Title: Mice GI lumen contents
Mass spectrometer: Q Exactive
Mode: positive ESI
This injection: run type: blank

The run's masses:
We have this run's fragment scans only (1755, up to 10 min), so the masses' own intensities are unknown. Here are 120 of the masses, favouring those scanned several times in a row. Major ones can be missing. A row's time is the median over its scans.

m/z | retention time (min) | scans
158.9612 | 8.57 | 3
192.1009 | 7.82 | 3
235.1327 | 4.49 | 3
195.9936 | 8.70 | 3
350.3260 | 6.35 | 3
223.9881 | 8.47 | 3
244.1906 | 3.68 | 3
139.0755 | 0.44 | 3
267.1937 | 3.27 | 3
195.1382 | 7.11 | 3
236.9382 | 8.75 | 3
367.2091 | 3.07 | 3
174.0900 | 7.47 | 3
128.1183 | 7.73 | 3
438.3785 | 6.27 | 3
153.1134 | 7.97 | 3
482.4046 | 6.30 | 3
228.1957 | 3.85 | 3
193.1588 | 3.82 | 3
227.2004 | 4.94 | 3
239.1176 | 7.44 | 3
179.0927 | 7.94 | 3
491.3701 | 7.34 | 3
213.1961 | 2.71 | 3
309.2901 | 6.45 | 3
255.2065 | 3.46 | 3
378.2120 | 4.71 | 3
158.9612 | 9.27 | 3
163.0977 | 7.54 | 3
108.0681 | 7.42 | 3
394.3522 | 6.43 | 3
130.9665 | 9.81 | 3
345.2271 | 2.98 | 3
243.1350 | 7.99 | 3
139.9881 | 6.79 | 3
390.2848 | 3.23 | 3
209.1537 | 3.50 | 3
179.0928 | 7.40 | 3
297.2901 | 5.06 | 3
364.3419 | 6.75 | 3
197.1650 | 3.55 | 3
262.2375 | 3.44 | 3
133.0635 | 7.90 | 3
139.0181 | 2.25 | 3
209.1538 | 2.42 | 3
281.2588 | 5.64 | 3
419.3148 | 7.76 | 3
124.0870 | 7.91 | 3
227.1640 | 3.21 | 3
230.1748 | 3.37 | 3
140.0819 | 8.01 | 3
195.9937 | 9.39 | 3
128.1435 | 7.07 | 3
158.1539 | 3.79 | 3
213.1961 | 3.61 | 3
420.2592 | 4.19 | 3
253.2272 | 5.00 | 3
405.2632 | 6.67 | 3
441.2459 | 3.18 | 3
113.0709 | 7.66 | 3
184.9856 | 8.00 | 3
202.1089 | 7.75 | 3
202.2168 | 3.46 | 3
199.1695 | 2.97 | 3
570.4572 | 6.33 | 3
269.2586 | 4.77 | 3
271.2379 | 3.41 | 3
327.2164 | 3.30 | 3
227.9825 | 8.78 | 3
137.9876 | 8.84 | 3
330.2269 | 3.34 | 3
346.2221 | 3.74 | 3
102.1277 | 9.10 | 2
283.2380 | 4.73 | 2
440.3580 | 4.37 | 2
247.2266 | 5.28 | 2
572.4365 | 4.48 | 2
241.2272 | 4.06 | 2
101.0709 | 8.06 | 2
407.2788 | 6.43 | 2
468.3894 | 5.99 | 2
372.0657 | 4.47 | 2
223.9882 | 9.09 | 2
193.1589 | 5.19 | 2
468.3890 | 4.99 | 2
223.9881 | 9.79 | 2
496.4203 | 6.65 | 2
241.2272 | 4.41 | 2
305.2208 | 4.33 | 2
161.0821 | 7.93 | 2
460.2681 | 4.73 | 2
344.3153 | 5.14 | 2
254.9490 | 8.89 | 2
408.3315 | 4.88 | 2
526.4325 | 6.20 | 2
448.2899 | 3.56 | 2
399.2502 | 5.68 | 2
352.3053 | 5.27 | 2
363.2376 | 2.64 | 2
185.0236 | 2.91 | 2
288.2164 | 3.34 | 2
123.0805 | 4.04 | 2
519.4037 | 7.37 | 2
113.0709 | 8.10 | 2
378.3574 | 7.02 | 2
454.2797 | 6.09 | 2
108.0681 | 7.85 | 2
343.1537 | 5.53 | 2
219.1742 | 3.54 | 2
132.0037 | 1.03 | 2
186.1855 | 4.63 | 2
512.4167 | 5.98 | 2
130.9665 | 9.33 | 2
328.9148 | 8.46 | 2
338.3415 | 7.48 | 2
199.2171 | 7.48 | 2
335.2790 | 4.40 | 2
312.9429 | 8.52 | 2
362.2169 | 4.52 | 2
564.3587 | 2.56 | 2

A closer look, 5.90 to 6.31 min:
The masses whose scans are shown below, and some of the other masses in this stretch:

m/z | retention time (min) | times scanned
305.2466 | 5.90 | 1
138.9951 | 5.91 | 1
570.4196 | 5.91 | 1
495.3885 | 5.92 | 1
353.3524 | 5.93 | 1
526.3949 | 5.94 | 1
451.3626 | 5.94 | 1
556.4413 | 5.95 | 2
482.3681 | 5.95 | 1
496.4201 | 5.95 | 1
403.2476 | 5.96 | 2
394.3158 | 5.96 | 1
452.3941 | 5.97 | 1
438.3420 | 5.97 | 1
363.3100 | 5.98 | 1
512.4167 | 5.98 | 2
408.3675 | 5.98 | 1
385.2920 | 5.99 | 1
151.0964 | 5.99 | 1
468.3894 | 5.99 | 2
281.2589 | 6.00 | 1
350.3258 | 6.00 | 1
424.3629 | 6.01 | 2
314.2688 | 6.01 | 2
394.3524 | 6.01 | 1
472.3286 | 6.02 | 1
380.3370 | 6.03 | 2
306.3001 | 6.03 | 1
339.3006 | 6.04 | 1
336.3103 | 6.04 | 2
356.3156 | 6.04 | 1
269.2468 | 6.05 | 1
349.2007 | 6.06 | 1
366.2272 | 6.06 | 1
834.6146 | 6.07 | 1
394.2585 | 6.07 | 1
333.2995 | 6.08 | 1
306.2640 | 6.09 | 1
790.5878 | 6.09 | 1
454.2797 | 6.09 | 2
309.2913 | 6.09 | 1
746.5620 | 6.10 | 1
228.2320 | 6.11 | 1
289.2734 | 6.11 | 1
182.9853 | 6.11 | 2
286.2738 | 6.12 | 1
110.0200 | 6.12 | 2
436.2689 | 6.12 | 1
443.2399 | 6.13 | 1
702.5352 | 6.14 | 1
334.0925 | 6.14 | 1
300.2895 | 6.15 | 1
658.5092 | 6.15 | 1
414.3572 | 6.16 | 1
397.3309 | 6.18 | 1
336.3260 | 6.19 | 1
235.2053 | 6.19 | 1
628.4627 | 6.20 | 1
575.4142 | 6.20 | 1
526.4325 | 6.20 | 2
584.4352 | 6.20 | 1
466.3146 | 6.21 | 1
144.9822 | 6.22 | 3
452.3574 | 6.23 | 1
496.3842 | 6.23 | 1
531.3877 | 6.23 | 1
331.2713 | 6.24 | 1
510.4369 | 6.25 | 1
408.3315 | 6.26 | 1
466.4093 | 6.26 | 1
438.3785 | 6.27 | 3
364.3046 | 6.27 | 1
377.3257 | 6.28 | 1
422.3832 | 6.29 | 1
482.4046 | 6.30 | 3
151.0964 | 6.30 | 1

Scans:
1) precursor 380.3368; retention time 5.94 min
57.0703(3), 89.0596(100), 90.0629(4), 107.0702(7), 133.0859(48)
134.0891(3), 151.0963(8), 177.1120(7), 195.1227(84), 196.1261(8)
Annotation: Tentatively 3,6,9,12-Tetraoxatetracosan-1-ol, CCCCCCCCCCCCOCCOCCOCCOCCO or a related isomer (C20H42O5, [M+NH4]+). Class: Organooxygen compounds.
Peak assignments: m/z 195.1227 C8H19O5+ | m/z 151.0963 C6H15O4+ | m/z 107.0702 C4H11O3+

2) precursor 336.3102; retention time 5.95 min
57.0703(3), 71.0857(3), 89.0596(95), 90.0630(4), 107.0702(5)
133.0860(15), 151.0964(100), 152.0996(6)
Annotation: [M+NH4]+ of C18H38O4; probably Triethylene Glycol Monododecyl Ether, CCCCCCCCCCCCOCCOCCOCCO or a near isomer.
Peak assignments: m/z 151.0964 C6H15O4+ | m/z 107.0702 C4H11O3+

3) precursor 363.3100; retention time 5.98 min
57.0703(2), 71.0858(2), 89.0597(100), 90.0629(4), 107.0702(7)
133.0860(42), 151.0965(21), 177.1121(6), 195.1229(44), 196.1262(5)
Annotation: Comes out with scan 1, and together they fit one molecule, C20H42O5, as [M+NH4]+ there and [M+H]+ here. Tentatively 3,6,9,12-Tetraoxatetracosan-1-ol, CCCCCCCCCCCCOCCOCCOCCOCCO or a related isomer (C20H42O5, [M+H]+). Class: Organooxygen compounds.
Peak assignments: m/z 195.1229 C8H19O5+ | m/z 151.0965 C6H15O4+ | m/z 107.0702 C4H11O3+

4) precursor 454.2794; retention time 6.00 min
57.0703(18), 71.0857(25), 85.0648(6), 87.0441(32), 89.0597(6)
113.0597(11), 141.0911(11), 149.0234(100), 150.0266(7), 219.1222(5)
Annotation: Formula candidates: C24H40NO7+, score 0.88. Under C24H40NO7+: fragment formulas: 219.1222 C10H19O5+, 149.0234 C8H5O3+, 141.0911 C8H13O2+, 113.0597 C6H9O2+, 87.0441 C4H7O2+, 85.0648 C5H9O+, 71.0857 C5H11+, 57.0703 C4H9+. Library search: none.

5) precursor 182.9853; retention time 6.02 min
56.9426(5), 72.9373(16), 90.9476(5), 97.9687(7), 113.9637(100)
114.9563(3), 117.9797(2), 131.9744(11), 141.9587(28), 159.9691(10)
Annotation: Reads as inorganic or metal-containing ion.

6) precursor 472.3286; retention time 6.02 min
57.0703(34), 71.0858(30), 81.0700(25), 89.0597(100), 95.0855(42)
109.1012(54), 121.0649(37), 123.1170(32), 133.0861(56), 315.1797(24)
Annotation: By mass alone: 133.0861 C6H13O3+, 121.0649 C8H9O+, 109.1012 C8H13+, 95.0855 C7H11+, 89.0597 C4H9O2+, 81.0700 C6H9+, 71.0858 C5H11+, 57.0703 C4H9+. Commonly read as 133.0861 (polyethylene glycol unit), 89.0597 (polyethylene glycol unit), though other structures fit. No confident formula. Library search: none.

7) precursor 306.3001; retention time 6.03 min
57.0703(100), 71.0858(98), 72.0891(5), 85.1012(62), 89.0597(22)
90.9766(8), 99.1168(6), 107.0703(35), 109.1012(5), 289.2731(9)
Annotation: Ion C17H40NO3+, likely [M+NH4]+ of C17H36O3; structure open. Class: Organooxygen compounds.
Peak assignments: m/z 289.2731 C17H37O3+ | m/z 109.1012 C8H13+ | m/z 107.0703 C4H11O3+ | m/z 99.1168 C7H15+ | m/z 85.1012 C6H13+ | m/z 71.0858 C5H11+ | m/z 57.0703 C4H9+
Candidates for C17H36O3 [M+NH4]+, with the chance of each: 0.16 2-(2-tridecoxyethoxy)ethanol, CCCCCCCCCCCCCOCCOCCO | 0.84 none of these

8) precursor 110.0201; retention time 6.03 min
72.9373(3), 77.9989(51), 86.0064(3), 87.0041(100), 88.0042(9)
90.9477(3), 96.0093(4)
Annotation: Reads as inorganic or metal-containing ion. A better scan would help confirm this.

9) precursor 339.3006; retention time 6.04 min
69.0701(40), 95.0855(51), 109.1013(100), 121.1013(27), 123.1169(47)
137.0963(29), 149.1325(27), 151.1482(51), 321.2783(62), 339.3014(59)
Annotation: By mass alone: 151.1482 C11H19+, 149.1325 C11H17+, 137.0963 C9H13O+, 109.1013 C8H13+, 95.0855 C7H11+, 69.0701 C5H9+. No confident formula. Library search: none.

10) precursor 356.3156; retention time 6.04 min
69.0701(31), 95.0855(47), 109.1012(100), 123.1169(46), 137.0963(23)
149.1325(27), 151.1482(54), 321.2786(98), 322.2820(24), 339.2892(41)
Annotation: Ion C21H42NO3+, likely [M+NH4]+ of C21H38O3; structure open.
Peak assignments: m/z 339.2892 C21H39O3+ | m/z 321.2786 C21H37O2+ | m/z 151.1482 C11H19+ | m/z 149.1325 C11H17+ | m/z 137.0963 C9H13O+ | m/z 109.1012 C8H13+ | m/z 95.0855 C7H11+ | m/z 69.0701 C5H9+

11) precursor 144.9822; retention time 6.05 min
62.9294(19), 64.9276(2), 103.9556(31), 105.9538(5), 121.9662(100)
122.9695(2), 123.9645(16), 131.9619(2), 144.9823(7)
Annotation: Reads as inorganic or metal-containing ion.

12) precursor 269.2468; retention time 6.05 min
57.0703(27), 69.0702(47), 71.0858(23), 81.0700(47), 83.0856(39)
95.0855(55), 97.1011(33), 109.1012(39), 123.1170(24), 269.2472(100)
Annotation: Level 3: related to FA 18:1, with -CH2 (-14.0157 Da). That gives C17H32O2 ([M+H]+). Likely change: one CH2 fewer (demethylated form or lower homolog). The scaffold is a hypothesis.
Peak assignments: m/z 269.2472 C17H33O2+ precursor | m/z 109.1012 C8H13+ | m/z 97.1011 C7H13+ | m/z 95.0855 C7H11+ | m/z 83.0856 C6H11+ | m/z 81.0700 C6H9+ | m/z 71.0858 C5H11+ | m/z 69.0702 C5H9+ | m/z 57.0703 C4H9+

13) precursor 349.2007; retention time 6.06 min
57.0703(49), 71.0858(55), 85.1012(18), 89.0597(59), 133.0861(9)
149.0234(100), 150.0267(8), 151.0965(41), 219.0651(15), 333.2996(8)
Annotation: Ion C20H29O5+, likely [M+H]+ of C20H28O5; structure open.
Peak assignments: m/z 219.0651 C12H11O4+ | m/z 151.0965 C6H15O4+ | m/z 149.0234 C8H5O3+ | m/z 85.1012 C6H13+ | m/z 71.0858 C5H11+ | m/z 57.0703 C4H9+

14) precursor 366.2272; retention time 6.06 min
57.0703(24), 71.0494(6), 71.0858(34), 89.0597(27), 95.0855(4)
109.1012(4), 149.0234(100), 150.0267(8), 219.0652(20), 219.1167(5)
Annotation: Elutes with scan 13, and together they fit one molecule, C20H28O5, as [M+H]+ there and [M+NH4]+ here. The ion is then C20H32NO5+.
Peak assignments: m/z 219.1167 C17H15+ | m/z 149.0234 C8H5O3+ | m/z 109.1012 C8H13+ | m/z 71.0858 C5H11+ | m/z 71.0494 C4H7O+ | m/z 57.0703 C4H9+

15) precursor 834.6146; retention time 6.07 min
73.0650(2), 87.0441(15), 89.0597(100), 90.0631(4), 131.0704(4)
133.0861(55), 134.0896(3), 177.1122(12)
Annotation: Tentatively CCCCCCCCCCCCCOCCOCCOCCOCCOCCOCCOCCOCCOCCOCCOCCOCCOCCOCCO or a related isomer (C41H84O15, [M+NH4]+). Class: Organooxygen compounds.
Peak assignments: m/z 177.1122 C8H17O4+ | m/z 133.0861 C6H13O3+ | m/z 131.0704 C6H11O3+ | m/z 89.0597 C4H9O2+ | m/z 87.0441 C4H7O2+
Candidates for C41H84O15 [M+NH4]+, with the chance of each: 0.37 CCCCCCCCCCCCCOCCOCCOCCOCCOCCOCCOCCOCCOCCOCCOCCOCCOCCOCCO | 0.05 CC(C)CCCCCCCCCCOCCOCCOCCOCCOCCOCCOCCOCCOCCOCCOCCOCCOCCOCCO | 0.58 none of these

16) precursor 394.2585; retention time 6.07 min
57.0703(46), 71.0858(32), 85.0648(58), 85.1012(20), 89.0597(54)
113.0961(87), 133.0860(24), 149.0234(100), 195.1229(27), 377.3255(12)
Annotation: Ion C22H36NO5+, likely [M+NH4]+ of C22H32O5; structure open.
Peak assignments: m/z 195.1229 C8H19O5+ | m/z 149.0234 C8H5O3+ | m/z 113.0961 C7H13O+ | m/z 85.1012 C6H13+ | m/z 85.0648 C5H9O+ | m/z 71.0858 C5H11+ | m/z 57.0703 C4H9+

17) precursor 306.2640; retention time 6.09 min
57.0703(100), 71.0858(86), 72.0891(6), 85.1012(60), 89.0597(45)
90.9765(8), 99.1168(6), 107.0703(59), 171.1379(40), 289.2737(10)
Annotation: Ion C16H36NO4+, likely [M+NH4]+ of C16H32O4; structure open.
Peak assignments: m/z 107.0703 C4H11O3+ | m/z 99.1168 C7H15+ | m/z 85.1012 C6H13+ | m/z 71.0858 C5H11+ | m/z 57.0703 C4H9+

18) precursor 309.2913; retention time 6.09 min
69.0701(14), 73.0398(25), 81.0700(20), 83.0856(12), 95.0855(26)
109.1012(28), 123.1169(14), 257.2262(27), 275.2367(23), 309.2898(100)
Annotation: Tentatively [(9Z,12Z)-octadeca-9,12-dienyl]urea, CCCCCC=CCC=CCCCCCCCCNC(N)=O or a related isomer (C19H36N2O, [M+H]+).
Peak assignments: m/z 309.2898 C19H37N2O+ precursor | m/z 109.1012 C8H13+ | m/z 95.0855 C7H11+ | m/z 83.0856 C6H11+ | m/z 81.0700 C6H9+ | m/z 73.0398 C2H5N2O+ | m/z 69.0701 C5H9+

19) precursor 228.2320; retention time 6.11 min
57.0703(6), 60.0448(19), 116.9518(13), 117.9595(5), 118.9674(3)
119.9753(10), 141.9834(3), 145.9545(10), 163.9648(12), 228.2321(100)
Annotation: Best ion formula, uncertain: C14H30NO+. This spectrum alone may not be enough to confirm it.

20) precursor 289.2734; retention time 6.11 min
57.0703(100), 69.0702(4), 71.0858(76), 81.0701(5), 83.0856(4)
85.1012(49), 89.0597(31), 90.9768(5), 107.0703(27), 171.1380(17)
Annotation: Comes out with scan 7, and together they fit one molecule, C17H36O3, as [M+NH4]+ there and [M+H]+ here. The ion is then C17H37O3+.
Peak assignments: m/z 107.0703 C4H11O3+ | m/z 85.1012 C6H13+ | m/z 83.0856 C6H11+ | m/z 81.0701 C6H9+ | m/z 71.0858 C5H11+ | m/z 69.0702 C5H9+ | m/z 57.0703 C4H9+
Candidates for C17H36O3 [M+H]+, with the chance of each: 0.24 2-(2-tridecoxyethoxy)ethanol, CCCCCCCCCCCCCOCCOCCO | 0.03 2-[2-(11-methyldodecoxy)ethoxy]ethanol, CC(C)CCCCCCCCCCOCCOCCO | 0.73 none of these

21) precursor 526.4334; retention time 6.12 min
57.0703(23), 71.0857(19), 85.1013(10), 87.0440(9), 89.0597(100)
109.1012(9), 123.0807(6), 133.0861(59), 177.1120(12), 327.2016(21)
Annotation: Tentatively CCCCCCCCCCCCCOCCOCCOCCOCCOCCOCCOCCO or a related isomer (C27H56O8, [M+NH4]+). Class: Organooxygen compounds.
Peak assignments: m/z 327.2016 C14H31O8+ | m/z 123.0807 C8H11O+ | m/z 109.1012 C8H13+ | m/z 87.0440 C4H7O2+ | m/z 85.1013 C6H13+ | m/z 71.0857 C5H11+ | m/z 57.0703 C4H9+

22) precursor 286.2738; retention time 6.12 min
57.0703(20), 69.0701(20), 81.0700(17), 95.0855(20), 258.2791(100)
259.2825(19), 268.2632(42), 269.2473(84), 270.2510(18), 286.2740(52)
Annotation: Elutes with scan 12, and the two masses fit one molecule, C17H32O2, as [M+H]+ there and [M+NH4]+ here. So this ion is probably C17H36NO2+.
Peak assignments: m/z 286.2740 C17H36NO2+ precursor | m/z 269.2473 C17H33O2+ | m/z 268.2632 C17H34NO+ | m/z 258.2791 C16H36NO+ | m/z 95.0855 C7H11+ | m/z 81.0700 C6H9+ | m/z 69.0701 C5H9+ | m/z 57.0703 C4H9+

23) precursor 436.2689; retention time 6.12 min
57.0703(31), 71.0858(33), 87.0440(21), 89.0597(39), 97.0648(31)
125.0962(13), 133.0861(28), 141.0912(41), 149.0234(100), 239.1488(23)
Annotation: Best ion formula, uncertain: C24H38NO6+.
Peak assignments: m/z 239.1488 C10H23O6+ | m/z 149.0234 C8H5O3+ | m/z 141.0912 C8H13O2+ | m/z 125.0962 C8H13O+ | m/z 97.0648 C6H9O+ | m/z 87.0440 C4H7O2+ | m/z 71.0858 C5H11+ | m/z 57.0703 C4H9+

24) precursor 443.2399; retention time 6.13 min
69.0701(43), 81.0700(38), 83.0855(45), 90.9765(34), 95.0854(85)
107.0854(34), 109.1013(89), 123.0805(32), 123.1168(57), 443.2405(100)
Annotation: Best ion formula, uncertain: C24H36NaO6+. This spectrum alone may not be enough to confirm it.
Peak assignments: m/z 443.2405 C24H36NaO6+ precursor | m/z 123.0805 C8H11O+ | m/z 109.1013 C8H13+ | m/z 107.0854 C8H11+ | m/z 95.0854 C7H11+ | m/z 83.0855 C6H11+ | m/z 81.0700 C6H9+ | m/z 69.0701 C5H9+

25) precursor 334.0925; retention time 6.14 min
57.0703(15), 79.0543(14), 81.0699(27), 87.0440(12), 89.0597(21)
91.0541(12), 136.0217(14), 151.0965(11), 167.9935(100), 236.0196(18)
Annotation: By mass alone: 151.0965 C6H15O4+, 91.0541 C7H7+, 89.0597 C4H9O2+, 87.0440 C4H7O2+, 81.0699 C6H9+, 79.0543 C6H7+, 57.0703 C4H9+. Commonly read as 89.0597 (polyethylene glycol unit), though other structures fit. Formula candidates: C17H20NO2S2+, score 0.17. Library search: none.

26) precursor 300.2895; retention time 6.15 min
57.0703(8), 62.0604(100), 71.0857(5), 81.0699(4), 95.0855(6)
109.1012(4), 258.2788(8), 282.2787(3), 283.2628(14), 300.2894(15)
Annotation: [M+H]+, C18H37NO2, CCCCCCCCCCCCCCCC(=O)NCCO, Palmitoylethanolamide [level 2] Chain isomers are possible. Class: Organic acids and derivatives > Carboximidic acids and derivatives.
Peak assignments: m/z 300.2894 C18H38NO2+ precursor | m/z 283.2628 C18H35O2+ | m/z 282.2787 C18H36NO+ | m/z 109.1012 C8H13+ | m/z 95.0855 C7H11+ | m/z 81.0699 C6H9+ | m/z 71.0857 C5H11+ | m/z 62.0604 C2H8NO+ | m/z 57.0703 C4H9+

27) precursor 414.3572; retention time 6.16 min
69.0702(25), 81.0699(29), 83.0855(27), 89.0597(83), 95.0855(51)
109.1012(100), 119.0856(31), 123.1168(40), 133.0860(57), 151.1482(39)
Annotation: Ion C24H48NO4+, likely [M+NH4]+ of C24H44O4; structure open.
Peak assignments: m/z 151.1482 C11H19+ | m/z 119.0856 C9H11+ | m/z 109.1012 C8H13+ | m/z 95.0855 C7H11+ | m/z 83.0855 C6H11+ | m/z 81.0699 C6H9+ | m/z 69.0702 C5H9+

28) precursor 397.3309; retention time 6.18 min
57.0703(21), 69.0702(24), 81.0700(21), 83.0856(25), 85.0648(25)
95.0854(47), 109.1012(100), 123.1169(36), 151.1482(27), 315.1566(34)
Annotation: Comes out with scan 27, and the two masses fit one molecule, C24H44O4, as [M+NH4]+ there and [M+H]+ here. So this ion is probably C24H45O4+.
Peak assignments: m/z 151.1482 C11H19+ | m/z 109.1012 C8H13+ | m/z 95.0854 C7H11+ | m/z 85.0648 C5H9O+ | m/z 83.0856 C6H11+ | m/z 81.0700 C6H9+ | m/z 69.0702 C5H9+ | m/z 57.0703 C4H9+

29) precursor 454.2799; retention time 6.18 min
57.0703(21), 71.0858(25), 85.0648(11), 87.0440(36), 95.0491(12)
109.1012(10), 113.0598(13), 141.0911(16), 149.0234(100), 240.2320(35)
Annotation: Best ion formula, uncertain: C24H40NO7+. Another ion of the same compound would help confirm this.
Peak assignments: m/z 240.2320 C15H30NO+ | m/z 149.0234 C8H5O3+ | m/z 141.0911 C8H13O2+ | m/z 113.0598 C6H9O2+ | m/z 109.1012 C8H13+ | m/z 95.0491 C6H7O+ | m/z 87.0440 C4H7O2+ | m/z 85.0648 C5H9O+ | m/z 71.0858 C5H11+ | m/z 57.0703 C4H9+

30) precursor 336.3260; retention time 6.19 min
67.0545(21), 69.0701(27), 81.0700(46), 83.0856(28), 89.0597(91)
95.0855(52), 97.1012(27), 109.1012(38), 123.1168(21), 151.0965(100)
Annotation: By mass alone: 109.1012 C8H13+, 97.1012 C7H13+, 95.0855 C7H11+, 89.0597 C4H9O2+, 83.0856 C6H11+, 81.0700 C6H9+, 69.0701 C5H9+, 67.0545 C5H7+. Commonly read as 89.0597 (polyethylene glycol unit), though other structures fit. No confident formula. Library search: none.

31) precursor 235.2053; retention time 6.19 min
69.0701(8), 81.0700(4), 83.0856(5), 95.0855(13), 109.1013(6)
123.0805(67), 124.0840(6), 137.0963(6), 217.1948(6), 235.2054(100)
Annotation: Composition C16H27O+; not identified further.
Peak assignments: m/z 235.2054 C16H27O+ precursor | m/z 217.1948 C16H25+ | m/z 137.0963 C9H13O+ | m/z 123.0805 C8H11O+ | m/z 109.1013 C8H13+ | m/z 95.0855 C7H11+ | m/z 83.0856 C6H11+ | m/z 81.0700 C6H9+ | m/z 69.0701 C5H9+

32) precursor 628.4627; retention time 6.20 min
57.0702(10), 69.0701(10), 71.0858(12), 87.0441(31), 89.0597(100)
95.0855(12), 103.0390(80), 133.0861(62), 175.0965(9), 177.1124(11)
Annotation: Tentatively CCCCCCCCCCCCCOCCOCCOCCOCCOCCOCCOCCOCCOCC(=O)O or a related isomer (C31H62O11, [M+NH4]+).
Peak assignments: m/z 177.1124 C8H17O4+ | m/z 175.0965 C8H15O4+ | m/z 133.0861 C6H13O3+ | m/z 103.0390 C4H7O3+ | m/z 95.0855 C7H11+ | m/z 89.0597 C4H9O2+ | m/z 87.0441 C4H7O2+ | m/z 71.0858 C5H11+ | m/z 69.0701 C5H9+ | m/z 57.0702 C4H9+

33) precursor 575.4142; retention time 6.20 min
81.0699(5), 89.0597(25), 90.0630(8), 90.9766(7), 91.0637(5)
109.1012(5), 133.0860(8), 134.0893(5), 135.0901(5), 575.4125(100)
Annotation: By mass alone: 133.0860 C6H13O3+, 109.1012 C8H13+, 89.0597 C4H9O2+, 81.0699 C6H9+. Commonly read as 133.0860 (polyethylene glycol unit), 89.0597 (polyethylene glycol unit), though other structures fit. No confident formula. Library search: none.

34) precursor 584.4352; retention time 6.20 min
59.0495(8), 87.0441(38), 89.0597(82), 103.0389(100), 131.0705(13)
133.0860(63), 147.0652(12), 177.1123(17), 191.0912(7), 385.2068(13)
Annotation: Ion C29H62NO10+, likely [M+NH4]+ of C29H58O10; structure open. Class: Carboxylic acids and derivatives.
Peak assignments: m/z 385.2068 C16H33O10+ | m/z 191.0912 C8H15O5+ | m/z 177.1123 C8H17O4+ | m/z 147.0652 C6H11O4+ | m/z 133.0860 C6H13O3+ | m/z 131.0705 C6H11O3+ | m/z 103.0389 C4H7O3+ | m/z 89.0597 C4H9O2+ | m/z 87.0441 C4H7O2+ | m/z 59.0495 C3H7O+
Candidates for C29H58O10 [M+NH4]+, with the chance of each: 0.24 CCCCCCCCCCCCCOCCOCCOCCOCCOCCOCCOCCOCC(=O)O | 0.76 none of these

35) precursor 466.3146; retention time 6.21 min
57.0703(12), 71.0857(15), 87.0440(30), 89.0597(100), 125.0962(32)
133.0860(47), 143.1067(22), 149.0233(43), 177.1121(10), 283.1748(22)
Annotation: Ion C26H44NO6+, likely [M+NH4]+ of C26H40O6; structure open.
Peak assignments: m/z 149.0233 C8H5O3+ | m/z 143.1067 C8H15O2+ | m/z 125.0962 C8H13O+ | m/z 87.0440 C4H7O2+ | m/z 71.0857 C5H11+ | m/z 57.0703 C4H9+

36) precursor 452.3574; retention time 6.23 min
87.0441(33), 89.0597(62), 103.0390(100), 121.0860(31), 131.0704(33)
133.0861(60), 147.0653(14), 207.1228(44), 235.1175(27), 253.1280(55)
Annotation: Ion C23H50NO7+, likely [M+NH4]+ of C23H46O7; structure open. Class: Carboxylic acids and derivatives.
Peak assignments: m/z 253.1280 C10H21O7+ | m/z 235.1175 C10H19O6+ | m/z 207.1228 C9H19O5+ | m/z 147.0653 C6H11O4+ | m/z 133.0861 C6H13O3+ | m/z 131.0704 C6H11O3+ | m/z 103.0390 C4H7O3+ | m/z 89.0597 C4H9O2+ | m/z 87.0441 C4H7O2+

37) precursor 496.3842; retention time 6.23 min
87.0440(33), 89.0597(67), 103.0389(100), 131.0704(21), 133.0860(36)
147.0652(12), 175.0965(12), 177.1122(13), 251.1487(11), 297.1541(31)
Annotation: Ion C25H54NO8+, likely [M+NH4]+ of C25H50O8; structure open. Class: Carboxylic acids and derivatives.
Peak assignments: m/z 297.1541 C12H25O8+ | m/z 251.1487 C11H23O6+ | m/z 177.1122 C8H17O4+ | m/z 175.0965 C8H15O4+ | m/z 147.0652 C6H11O4+ | m/z 133.0860 C6H13O3+ | m/z 131.0704 C6H11O3+ | m/z 103.0389 C4H7O3+ | m/z 89.0597 C4H9O2+ | m/z 87.0440 C4H7O2+
Candidates for C25H50O8 [M+NH4]+, with the chance of each: 0.07 CCCCCCCCCCCCCOCCOCCOCCOCCOCCOCC(=O)O | 0.03 CCCCCCCCCCCCCOC(=O)COCCOCCOCCOCCOCCO (in silico) | 0.90 none of these

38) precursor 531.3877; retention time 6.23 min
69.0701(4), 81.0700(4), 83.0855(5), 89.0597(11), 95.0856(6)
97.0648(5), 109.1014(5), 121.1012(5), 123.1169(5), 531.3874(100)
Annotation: Appears at about the same time as scan 21, and together they fit one molecule, C27H56O8, as [M+NH4]+ there and [M+Na]+ here. So this ion is probably C27H56NaO8+.
Peak assignments: m/z 531.3874 C27H56NaO8+ precursor | m/z 109.1014 C8H13+ | m/z 97.0648 C6H9O+ | m/z 95.0856 C7H11+ | m/z 83.0855 C6H11+ | m/z 81.0700 C6H9+ | m/z 69.0701 C5H9+

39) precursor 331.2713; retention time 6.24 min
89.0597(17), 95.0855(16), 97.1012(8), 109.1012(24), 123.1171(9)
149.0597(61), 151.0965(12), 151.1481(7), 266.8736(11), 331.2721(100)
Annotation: By mass alone: 151.1481 C11H19+, 109.1012 C8H13+, 97.1012 C7H13+, 95.0855 C7H11+, 89.0597 C4H9O2+. Commonly read as 89.0597 (polyethylene glycol unit), though other structures fit. No confident formula. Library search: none.

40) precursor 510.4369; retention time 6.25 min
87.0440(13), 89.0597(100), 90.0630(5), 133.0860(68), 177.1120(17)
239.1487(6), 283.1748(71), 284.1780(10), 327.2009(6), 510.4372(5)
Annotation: Ion C27H60NO7+, likely [M+NH4]+ of C27H56O7; structure open.
Peak assignments: m/z 510.4372 C27H60NO7+ precursor | m/z 283.1748 C12H27O7+ | m/z 239.1487 C10H23O6+ | m/z 87.0440 C4H7O2+
Candidates for C27H56O7 [M+NH4]+, with the chance of each: 0.36 CCCCCCCCCCCCCCCOCCOCCOCCOCCOCCOCCO | 0.07 CCCCCCCCCCCCCC(C)OCCOCCOCCOCCOCCOCCO (in silico) | 0.57 none of these

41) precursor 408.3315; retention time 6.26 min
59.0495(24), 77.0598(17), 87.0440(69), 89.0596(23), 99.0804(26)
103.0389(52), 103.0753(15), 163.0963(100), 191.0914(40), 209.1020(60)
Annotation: Ion C21H46NO6+, likely [M+NH4]+ of C21H42O6; structure open.
Peak assignments: m/z 209.1020 C8H17O6+ | m/z 191.0914 C8H15O5+ | m/z 163.0963 C7H15O4+ | m/z 103.0753 C5H11O2+ | m/z 103.0389 C4H7O3+ | m/z 99.0804 C6H11O+ | m/z 87.0440 C4H7O2+ | m/z 77.0598 C3H9O2+ | m/z 59.0495 C3H7O+

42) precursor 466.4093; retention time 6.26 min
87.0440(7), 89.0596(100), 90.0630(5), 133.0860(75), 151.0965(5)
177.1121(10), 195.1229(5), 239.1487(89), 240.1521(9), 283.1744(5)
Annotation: Ion C25H56NO6+, likely [M+NH4]+ of C25H52O6; structure open.
Peak assignments: m/z 239.1487 C10H23O6+ | m/z 195.1229 C8H19O5+ | m/z 151.0965 C6H15O4+ | m/z 87.0440 C4H7O2+
Candidates for C25H52O6 [M+NH4]+, with the chance of each: 0.29 CCCCCCCCCCCCCCCOCCOCCOCCOCCOCCO | 0.06 CCCCCCCCCCCCCC(C)OCCOCCOCCOCCOCCO (in silico) | 0.65 none of these

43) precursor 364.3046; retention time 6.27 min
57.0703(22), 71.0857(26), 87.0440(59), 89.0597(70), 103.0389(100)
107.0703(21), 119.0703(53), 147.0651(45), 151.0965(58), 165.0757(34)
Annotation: Best ion formula, uncertain: C19H42NO5+. This spectrum alone may not be enough to confirm it.
Peak assignments: m/z 165.0757 C6H13O5+ | m/z 151.0965 C6H15O4+ | m/z 147.0651 C6H11O4+ | m/z 119.0703 C5H11O3+ | m/z 107.0703 C4H11O3+ | m/z 103.0389 C4H7O3+ | m/z 87.0440 C4H7O2+ | m/z 71.0857 C5H11+ | m/z 57.0703 C4H9+
Candidates for C19H38O5 [M+NH4]+, with the chance of each: 0.38 2-[2-(2-dodecoxyethoxy)ethoxy]ethyl formate, CCCCCCCCCCCCOCCOCCOCCOC=O | 0.62 none of these

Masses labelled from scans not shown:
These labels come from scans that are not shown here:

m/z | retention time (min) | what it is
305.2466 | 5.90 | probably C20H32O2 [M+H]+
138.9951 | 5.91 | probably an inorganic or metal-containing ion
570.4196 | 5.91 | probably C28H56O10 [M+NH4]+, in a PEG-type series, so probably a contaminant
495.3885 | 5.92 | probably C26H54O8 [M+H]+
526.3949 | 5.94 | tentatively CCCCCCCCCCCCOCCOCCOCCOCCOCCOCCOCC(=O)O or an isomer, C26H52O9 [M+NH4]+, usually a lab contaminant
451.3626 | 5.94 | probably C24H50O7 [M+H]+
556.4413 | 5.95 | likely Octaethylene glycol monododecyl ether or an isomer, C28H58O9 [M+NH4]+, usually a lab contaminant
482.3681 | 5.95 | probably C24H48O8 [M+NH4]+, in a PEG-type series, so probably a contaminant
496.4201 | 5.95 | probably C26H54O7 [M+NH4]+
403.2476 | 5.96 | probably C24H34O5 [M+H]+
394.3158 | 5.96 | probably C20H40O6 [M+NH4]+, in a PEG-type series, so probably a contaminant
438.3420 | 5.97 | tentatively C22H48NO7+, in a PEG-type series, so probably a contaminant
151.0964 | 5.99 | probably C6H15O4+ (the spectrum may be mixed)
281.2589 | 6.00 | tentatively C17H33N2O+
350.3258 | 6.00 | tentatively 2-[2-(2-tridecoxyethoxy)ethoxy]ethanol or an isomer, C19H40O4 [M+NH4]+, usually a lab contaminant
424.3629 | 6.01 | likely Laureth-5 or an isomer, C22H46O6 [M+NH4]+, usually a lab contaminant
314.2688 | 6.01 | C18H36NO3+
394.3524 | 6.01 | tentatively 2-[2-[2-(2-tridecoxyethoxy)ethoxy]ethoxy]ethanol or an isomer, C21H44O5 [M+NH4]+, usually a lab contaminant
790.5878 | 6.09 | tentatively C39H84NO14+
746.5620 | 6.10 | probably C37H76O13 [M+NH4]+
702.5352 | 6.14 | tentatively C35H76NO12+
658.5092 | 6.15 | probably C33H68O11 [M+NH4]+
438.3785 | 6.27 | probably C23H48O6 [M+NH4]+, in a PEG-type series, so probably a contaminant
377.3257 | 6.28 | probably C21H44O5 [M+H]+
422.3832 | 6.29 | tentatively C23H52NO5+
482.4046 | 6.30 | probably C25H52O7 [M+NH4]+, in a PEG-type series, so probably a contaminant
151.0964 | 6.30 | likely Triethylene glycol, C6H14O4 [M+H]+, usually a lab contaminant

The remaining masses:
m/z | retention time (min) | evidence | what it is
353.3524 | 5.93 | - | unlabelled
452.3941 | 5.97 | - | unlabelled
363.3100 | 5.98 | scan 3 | tentatively 3,6,9,12-Tetraoxatetracosan-1-ol or an isomer, C20H42O5 [M+H]+, usually a lab contaminant
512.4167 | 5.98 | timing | probably [M+NH4]+ of the molecule that gives 495.3885 (C26H54O8)
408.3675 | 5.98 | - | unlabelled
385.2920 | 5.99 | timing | probably [M+Na]+ of the molecule that gives 363.3100 (tentatively 3,6,9,12-Tetraoxatetracosan-1-ol or an isomer), usually a lab contaminant
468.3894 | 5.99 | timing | probably [M+NH4]+ of the molecule that gives 451.3626 (C24H50O7)
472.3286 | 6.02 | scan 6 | unlabelled
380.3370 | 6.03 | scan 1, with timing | probably [M+NH4]+ of the molecule that gives 363.3100 (tentatively 3,6,9,12-Tetraoxatetracosan-1-ol or an isomer), usually a lab contaminant
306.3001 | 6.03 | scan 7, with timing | probably [M+NH4]+ of the molecule that gives 289.2734 (C17H36O3)
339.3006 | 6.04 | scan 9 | unlabelled
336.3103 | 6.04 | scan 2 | likely Triethylene Glycol Monododecyl Ether or an isomer, C18H38O4 [M+NH4]+, usually a lab contaminant
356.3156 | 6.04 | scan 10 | probably C21H38O3 [M+NH4]+
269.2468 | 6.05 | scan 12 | probably C17H32O2 [M+H]+
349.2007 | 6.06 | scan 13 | probably C20H28O5 [M+H]+
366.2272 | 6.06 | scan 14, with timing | probably [M+NH4]+ of the molecule that gives 349.2007 (C20H28O5)
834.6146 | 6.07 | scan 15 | tentatively CCCCCCCCCCCCCOCCOCCOCCOCCOCCOCCOCCOCCOCCOCCOCCOCCOCCOCCO or an isomer, C41H84O15 [M+NH4]+, usually a lab contaminant
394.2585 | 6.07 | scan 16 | probably C22H32O5 [M+NH4]+
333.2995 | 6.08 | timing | probably [M+H]+ of the molecule that gives 350.3258 (tentatively 2-[2-(2-tridecoxyethoxy)ethoxy]ethanol or an isomer), usually a lab contaminant
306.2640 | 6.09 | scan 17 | probably C16H32O4 [M+NH4]+
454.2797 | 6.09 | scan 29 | tentatively C24H40NO7+
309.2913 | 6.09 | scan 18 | tentatively [(9Z,12Z)-octadeca-9,12-dienyl]urea or an isomer, C19H36N2O [M+H]+
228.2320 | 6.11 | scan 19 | tentatively C14H30NO+
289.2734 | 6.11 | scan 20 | probably C17H36O3 [M+H]+
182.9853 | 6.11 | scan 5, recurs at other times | probably an inorganic or metal-containing ion (perhaps background, or a peak's tail)
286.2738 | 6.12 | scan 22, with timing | probably [M+NH4]+ of the molecule that gives 269.2468 (C17H32O2)
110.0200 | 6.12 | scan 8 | probably an inorganic or metal-containing ion
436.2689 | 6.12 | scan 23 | tentatively C24H38NO6+
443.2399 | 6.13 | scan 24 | tentatively C24H36NaO6+
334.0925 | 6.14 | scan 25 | unlabelled
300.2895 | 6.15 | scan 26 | putatively Palmitoylethanolamide or an isomer, C18H37NO2 [M+H]+
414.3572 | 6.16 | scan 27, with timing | probably [M+NH4]+ of the molecule that gives 397.3309 (C24H44O4)
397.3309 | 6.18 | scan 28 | probably C24H44O4 [M+H]+
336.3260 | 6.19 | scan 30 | unlabelled
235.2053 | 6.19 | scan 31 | C16H27O+
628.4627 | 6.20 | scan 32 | tentatively CCCCCCCCCCCCCOCCOCCOCCOCCOCCOCCOCCOCCOCC(=O)O or an isomer, C31H62O11 [M+NH4]+, usually a lab contaminant
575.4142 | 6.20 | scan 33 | unlabelled
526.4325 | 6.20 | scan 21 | tentatively CCCCCCCCCCCCCOCCOCCOCCOCCOCCOCCOCCO or an isomer, C27H56O8 [M+NH4]+, usually a lab contaminant
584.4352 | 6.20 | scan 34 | probably C29H58O10 [M+NH4]+, in a PEG-type series, so probably a contaminant
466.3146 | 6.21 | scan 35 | probably C26H40O6 [M+NH4]+
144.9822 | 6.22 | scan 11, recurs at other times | probably an inorganic or metal-containing ion (perhaps background, or a peak's tail)
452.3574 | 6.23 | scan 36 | probably C23H46O7 [M+NH4]+, in a PEG-type series, so probably a contaminant
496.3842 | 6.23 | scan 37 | probably C25H50O8 [M+NH4]+, in a PEG-type series, so probably a contaminant
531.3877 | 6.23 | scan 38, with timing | probably [M+Na]+ of the molecule that gives 526.4325 (tentatively CCCCCCCCCCCCCOCCOCCOCCOCCOCCOCCOCCO or an isomer), usually a lab contaminant
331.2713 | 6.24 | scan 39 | unlabelled
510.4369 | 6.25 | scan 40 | probably C27H56O7 [M+NH4]+
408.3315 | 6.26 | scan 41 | probably C21H42O6 [M+NH4]+, in a PEG-type series, so probably a contaminant
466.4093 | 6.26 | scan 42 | probably C25H52O6 [M+NH4]+
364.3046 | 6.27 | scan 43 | tentatively C19H42NO5+, in a PEG-type series, so probably a contaminant

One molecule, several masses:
- At 5.92 min, 2 masses probably come from one molecule, C26H54O8: 495.3885 [M+H]+ and 512.4167 [M+NH4]+.
- At 5.94 min, 2 masses probably come from one molecule, C24H50O7: 451.3626 [M+H]+ and 468.3894 [M+NH4]+.
- At 5.98 min, 3 masses probably come from one molecule, tentatively 3,6,9,12-Tetraoxatetracosan-1-ol or an isomer (C20H42O5), usually a lab contaminant: 363.3100 [M+H]+, 385.2920 [M+Na]+ and 380.3370 [M+NH4]+.
- At 6.00 min, 2 masses probably come from one molecule, tentatively 2-[2-(2-tridecoxyethoxy)ethoxy]ethanol or an isomer (C19H40O4), usually a lab contaminant: 350.3258 [M+NH4]+ and 333.2995 [M+H]+.
- At 6.05 min, 2 masses probably come from one molecule, C17H32O2: 269.2468 [M+H]+ and 286.2738 [M+NH4]+.
- At 6.06 min, 2 masses probably come from one molecule, C20H28O5: 349.2007 [M+H]+ and 366.2272 [M+NH4]+.
- At 6.11 min, 2 masses probably come from one molecule, C17H36O3: 289.2734 [M+H]+ and 306.3001 [M+NH4]+.
- At 6.18 min, 2 masses probably come from one molecule, C24H44O4: 397.3309 [M+H]+ and 414.3572 [M+NH4]+.
- At 6.20 min, 2 masses probably come from one molecule, tentatively CCCCCCCCCCCCCOCCOCCOCCOCCOCCOCCOCCO or an isomer (C27H56O8), usually a lab contaminant: 526.4325 [M+NH4]+ and 531.3877 [M+Na]+.